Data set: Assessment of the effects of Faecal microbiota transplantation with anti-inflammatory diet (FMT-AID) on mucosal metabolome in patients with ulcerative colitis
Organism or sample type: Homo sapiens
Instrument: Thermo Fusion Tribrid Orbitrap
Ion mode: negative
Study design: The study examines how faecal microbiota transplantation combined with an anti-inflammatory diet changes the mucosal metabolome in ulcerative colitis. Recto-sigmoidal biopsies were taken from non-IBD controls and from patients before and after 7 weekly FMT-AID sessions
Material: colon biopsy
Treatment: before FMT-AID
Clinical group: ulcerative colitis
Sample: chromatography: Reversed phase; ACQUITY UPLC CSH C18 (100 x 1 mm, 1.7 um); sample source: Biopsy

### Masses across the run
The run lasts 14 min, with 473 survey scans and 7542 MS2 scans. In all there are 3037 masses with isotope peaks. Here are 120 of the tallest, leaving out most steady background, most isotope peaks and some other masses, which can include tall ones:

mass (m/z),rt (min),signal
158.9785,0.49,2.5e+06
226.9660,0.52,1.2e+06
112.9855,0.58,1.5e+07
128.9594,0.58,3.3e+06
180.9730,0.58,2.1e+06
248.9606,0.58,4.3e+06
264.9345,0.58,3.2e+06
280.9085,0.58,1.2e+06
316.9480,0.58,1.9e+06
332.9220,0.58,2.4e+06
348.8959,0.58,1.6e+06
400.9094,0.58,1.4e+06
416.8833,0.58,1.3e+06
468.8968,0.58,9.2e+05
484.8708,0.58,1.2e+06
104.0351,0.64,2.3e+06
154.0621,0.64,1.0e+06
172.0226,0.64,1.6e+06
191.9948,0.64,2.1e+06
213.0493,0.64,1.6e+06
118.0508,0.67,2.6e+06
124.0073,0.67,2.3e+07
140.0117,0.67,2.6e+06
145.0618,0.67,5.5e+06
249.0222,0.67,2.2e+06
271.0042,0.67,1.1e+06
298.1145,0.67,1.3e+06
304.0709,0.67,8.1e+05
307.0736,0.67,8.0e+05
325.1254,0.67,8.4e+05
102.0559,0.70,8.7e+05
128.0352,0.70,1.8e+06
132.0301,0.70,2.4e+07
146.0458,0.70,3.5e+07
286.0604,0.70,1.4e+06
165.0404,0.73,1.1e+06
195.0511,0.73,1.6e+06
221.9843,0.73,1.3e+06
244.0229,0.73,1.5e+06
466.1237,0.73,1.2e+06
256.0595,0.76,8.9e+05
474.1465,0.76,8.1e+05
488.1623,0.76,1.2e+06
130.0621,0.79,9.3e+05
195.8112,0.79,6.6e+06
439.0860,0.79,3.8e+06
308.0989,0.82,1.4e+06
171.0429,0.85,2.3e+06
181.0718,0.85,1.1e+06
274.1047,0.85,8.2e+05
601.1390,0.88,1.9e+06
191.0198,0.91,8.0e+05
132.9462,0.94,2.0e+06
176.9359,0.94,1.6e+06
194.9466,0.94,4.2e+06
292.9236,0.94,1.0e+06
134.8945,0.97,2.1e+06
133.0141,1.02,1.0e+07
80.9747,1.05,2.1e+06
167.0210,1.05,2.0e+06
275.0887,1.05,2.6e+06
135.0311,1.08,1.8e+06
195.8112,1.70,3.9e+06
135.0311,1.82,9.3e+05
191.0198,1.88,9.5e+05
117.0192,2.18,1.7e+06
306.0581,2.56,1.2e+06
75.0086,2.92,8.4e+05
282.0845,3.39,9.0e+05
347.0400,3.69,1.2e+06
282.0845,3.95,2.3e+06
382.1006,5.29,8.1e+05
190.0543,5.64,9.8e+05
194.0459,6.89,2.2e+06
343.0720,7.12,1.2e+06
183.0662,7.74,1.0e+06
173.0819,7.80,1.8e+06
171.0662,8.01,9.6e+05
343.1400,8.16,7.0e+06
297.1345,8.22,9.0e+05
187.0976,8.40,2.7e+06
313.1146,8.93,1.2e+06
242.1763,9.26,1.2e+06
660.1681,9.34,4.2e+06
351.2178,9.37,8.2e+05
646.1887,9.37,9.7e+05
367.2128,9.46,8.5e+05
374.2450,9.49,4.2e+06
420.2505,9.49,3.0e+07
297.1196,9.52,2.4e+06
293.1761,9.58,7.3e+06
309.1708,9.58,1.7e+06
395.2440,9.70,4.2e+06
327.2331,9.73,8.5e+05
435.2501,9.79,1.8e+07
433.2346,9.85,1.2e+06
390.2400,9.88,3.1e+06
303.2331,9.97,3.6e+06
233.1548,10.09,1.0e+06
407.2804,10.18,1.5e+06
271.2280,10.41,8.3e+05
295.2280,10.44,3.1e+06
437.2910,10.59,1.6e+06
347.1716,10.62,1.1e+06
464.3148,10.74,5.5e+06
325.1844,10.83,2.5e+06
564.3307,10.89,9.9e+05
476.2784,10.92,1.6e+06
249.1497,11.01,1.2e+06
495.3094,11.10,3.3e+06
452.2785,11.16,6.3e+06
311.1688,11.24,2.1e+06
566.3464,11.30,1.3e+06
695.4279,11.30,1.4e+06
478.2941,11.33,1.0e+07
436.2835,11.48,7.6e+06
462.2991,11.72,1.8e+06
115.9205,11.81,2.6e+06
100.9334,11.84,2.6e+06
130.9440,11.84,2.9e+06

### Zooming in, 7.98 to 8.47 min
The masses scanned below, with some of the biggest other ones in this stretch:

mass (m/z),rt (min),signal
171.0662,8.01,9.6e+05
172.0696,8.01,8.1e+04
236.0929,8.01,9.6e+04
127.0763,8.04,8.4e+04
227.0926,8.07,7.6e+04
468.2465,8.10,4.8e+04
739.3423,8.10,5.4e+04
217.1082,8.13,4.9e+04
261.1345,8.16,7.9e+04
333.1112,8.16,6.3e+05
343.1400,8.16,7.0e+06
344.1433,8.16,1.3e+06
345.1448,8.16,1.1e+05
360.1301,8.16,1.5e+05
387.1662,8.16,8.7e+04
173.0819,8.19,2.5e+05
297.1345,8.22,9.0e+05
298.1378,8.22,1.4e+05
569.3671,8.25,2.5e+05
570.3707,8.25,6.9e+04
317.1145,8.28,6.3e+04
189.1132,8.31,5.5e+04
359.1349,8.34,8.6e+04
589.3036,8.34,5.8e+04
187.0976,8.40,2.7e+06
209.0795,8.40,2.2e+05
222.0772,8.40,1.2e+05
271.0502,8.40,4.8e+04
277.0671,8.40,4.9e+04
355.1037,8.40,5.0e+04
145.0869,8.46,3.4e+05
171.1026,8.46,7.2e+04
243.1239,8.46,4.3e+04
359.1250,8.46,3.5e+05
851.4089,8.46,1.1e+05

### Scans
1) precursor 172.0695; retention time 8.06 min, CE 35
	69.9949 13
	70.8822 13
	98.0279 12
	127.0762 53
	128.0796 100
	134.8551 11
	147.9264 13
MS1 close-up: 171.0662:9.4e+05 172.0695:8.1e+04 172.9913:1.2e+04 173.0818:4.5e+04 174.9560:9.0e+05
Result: Ion formula C8H11O4-; adduct and structure open. What was isolated is the M+1 isotope of that ion.

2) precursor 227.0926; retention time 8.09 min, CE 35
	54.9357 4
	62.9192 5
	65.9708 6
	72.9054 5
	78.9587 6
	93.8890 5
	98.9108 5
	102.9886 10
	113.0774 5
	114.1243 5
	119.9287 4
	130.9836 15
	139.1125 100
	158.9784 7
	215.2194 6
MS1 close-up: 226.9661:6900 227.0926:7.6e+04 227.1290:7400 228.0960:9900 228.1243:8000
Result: Ion C11H15O5-, likely [M-H]- of C11H16O5; structure open. Confidence 0.95.

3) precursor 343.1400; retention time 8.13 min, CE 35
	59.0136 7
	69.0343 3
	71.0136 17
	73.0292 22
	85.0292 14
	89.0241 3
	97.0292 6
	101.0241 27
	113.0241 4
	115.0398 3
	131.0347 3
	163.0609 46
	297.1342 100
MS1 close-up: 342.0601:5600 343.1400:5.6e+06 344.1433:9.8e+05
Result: Ion formula C16H23O8-; adduct and structure open. Confidence 1.00.

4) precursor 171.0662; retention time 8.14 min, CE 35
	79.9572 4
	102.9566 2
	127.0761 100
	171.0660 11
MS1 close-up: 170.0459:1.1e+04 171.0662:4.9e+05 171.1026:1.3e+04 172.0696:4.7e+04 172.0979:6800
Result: Ion C8H11O4-, likely [M-H]- of C8H12O4; structure open. Confidence 0.99.

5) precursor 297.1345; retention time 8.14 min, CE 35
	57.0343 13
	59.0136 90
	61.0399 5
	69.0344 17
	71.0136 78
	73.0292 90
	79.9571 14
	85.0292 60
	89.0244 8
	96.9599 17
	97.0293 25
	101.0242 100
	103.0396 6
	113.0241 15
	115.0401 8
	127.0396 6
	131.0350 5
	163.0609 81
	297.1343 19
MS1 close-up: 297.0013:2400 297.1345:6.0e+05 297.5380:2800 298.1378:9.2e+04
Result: Ion formula C15H21O6-; adduct and structure open. Confidence 1.00.

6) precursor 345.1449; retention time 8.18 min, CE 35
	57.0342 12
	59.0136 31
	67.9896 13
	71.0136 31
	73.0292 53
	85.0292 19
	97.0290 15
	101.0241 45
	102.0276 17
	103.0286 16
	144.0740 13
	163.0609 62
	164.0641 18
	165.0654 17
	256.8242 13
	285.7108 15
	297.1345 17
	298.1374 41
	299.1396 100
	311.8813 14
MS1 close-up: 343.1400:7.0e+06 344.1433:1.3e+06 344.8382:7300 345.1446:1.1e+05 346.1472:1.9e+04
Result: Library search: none. Candidate ion formulas, none certain: C18H21N2O5-, score 0.67. Precursor loses CH2O2 to 299.1396.

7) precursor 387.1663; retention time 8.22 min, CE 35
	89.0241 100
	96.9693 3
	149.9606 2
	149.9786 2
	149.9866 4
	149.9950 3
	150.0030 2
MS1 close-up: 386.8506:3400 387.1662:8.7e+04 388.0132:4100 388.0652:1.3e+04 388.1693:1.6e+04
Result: Ion formula probably C18H27O9-. A better scan would help confirm this. Confidence 0.87.

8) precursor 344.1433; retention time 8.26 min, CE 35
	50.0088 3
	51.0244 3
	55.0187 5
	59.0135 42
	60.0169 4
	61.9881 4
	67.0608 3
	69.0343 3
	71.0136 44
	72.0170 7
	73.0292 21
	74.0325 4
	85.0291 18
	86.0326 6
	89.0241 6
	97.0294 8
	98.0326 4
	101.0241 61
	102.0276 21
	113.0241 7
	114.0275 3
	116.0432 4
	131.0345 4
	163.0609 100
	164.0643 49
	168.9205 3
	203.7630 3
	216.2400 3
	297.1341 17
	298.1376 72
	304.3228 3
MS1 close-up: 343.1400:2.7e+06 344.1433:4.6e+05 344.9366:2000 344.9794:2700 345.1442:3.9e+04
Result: Ion formula C16H23O8-; adduct and structure open. What was isolated is the M+1 isotope of that ion. Confidence 0.98.

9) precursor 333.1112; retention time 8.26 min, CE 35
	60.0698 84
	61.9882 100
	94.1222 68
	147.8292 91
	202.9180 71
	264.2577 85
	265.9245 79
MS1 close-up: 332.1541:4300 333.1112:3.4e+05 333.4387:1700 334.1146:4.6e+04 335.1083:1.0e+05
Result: Elutes with scan 3, and together they fit one molecule, C15H22O6, as [M+HCOO]- there and [M+Cl]- here. That would make the ion C15H22ClO6-.

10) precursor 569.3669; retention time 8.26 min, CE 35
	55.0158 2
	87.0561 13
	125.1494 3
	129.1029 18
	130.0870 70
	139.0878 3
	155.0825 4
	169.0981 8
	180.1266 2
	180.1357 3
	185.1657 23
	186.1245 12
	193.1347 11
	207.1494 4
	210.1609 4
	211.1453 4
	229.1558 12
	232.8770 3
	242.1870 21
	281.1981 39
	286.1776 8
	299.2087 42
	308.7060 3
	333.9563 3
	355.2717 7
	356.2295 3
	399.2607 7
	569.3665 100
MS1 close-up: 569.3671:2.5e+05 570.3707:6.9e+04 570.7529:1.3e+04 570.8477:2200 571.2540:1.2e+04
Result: Ion C27H49N6O7-, likely [M-H]- of C27H50N6O7; structure open. Confidence 0.99.

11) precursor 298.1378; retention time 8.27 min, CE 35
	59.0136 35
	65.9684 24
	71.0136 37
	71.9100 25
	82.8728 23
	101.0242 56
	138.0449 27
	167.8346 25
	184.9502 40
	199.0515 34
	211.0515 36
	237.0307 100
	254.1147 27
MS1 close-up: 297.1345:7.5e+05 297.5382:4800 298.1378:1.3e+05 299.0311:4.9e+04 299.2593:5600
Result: Ion formula C15H21O6-; adduct and structure open. What was isolated is the M+1 isotope of that ion.

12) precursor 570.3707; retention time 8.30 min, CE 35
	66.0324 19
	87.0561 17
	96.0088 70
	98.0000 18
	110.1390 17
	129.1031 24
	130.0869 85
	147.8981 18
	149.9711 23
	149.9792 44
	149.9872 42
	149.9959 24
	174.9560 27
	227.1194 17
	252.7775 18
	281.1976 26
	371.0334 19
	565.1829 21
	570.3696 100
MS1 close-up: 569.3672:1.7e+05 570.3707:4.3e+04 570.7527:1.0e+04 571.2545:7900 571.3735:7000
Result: Ion C27H49N6O7-, likely [M-H]- of C27H50N6O7; structure open. What was isolated is the M+1 isotope of that ion. Confidence 0.92.

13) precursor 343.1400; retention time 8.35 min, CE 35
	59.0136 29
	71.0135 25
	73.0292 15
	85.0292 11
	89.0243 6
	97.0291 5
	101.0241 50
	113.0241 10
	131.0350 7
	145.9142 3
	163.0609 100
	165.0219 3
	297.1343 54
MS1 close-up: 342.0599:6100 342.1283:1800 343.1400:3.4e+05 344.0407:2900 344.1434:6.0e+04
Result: This mass peaks at the same time as that of scan 5, and together they fit one molecule, C15H22O6, as [M-H]- there and [M+HCOO]- here. So this ion is probably C16H23O8-.

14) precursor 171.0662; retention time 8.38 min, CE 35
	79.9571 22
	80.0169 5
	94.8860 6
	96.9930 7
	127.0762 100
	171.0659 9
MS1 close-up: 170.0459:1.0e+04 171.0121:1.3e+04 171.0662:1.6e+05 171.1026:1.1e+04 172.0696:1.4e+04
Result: Ion C8H11O4-, likely [M-H]- of C8H12O4; structure open. Confidence 0.97.
Candidates for C8H12O4 [M-H]-, with the chance of each:
  1,4-Cyclohexanedicarboxylic acid, O=C(O)C1CCC(C(=O)O)CC1: 0.10
  not listed: 0.90

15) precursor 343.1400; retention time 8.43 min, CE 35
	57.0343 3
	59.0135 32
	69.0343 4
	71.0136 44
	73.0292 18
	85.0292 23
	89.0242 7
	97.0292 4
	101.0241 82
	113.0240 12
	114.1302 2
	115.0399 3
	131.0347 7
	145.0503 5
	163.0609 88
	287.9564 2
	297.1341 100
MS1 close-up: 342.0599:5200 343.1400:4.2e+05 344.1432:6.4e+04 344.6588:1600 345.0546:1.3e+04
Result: This mass peaks at the same time as that of scan 5, and together they fit one molecule, C15H22O6, as [M-H]- there and [M+HCOO]- here. That would make the ion C16H23O8-.

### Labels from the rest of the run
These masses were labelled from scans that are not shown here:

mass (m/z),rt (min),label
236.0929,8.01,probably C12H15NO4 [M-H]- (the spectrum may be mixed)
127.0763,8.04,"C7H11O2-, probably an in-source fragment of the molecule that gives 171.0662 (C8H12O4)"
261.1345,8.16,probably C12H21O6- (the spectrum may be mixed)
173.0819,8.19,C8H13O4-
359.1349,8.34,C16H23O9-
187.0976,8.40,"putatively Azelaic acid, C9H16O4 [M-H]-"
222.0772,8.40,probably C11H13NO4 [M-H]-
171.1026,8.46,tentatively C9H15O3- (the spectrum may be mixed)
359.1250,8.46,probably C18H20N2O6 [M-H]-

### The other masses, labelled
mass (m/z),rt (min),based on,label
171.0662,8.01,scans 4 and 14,probably C8H12O4 [M-H]-
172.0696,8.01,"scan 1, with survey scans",probably an isotope peak of 171.0662
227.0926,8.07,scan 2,probably C11H16O5 [M-H]-
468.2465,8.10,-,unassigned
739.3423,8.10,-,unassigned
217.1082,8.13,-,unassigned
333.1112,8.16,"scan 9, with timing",probably [M+Cl]- of the molecule that gives 343.1400 (C15H22O6)
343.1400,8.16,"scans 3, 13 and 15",probably C15H22O6 [M+HCOO]-
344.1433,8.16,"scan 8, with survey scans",probably an isotope peak of 343.1400
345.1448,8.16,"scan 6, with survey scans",probably an isotope peak of 343.1400
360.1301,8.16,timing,probably [M+NO3]- of the molecule that gives 343.1400 (C15H22O6)
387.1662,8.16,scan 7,tentatively C18H27O9-
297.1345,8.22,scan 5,C15H21O6-
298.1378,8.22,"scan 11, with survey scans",probably an isotope peak of 297.1345
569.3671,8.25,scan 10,probably C27H50N6O7 [M-H]-
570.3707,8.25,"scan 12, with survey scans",probably an isotope peak of 569.3671
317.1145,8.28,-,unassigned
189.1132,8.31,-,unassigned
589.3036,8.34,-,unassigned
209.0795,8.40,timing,probably [M+Na-2H]- of the molecule that gives 187.0976 (putatively Azelaic acid)
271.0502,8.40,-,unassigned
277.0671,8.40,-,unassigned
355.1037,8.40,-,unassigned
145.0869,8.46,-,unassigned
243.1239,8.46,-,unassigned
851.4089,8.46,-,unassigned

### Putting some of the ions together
- At 8.01 min, 2 masses probably come from one molecule, C8H12O4: 171.0662 [M-H]- and 127.0763 fragment.
- At 8.16 min, 3 masses probably come from one molecule, C15H22O6: 343.1400 [M+HCOO]-, 333.1112 [M+Cl]- and 360.1301 [M+NO3]-.
- At 8.40 min, 2 masses probably come from one molecule, putatively Azelaic acid (C9H16O4): 187.0976 [M-H]- and 209.0795 [M+Na-2H]-.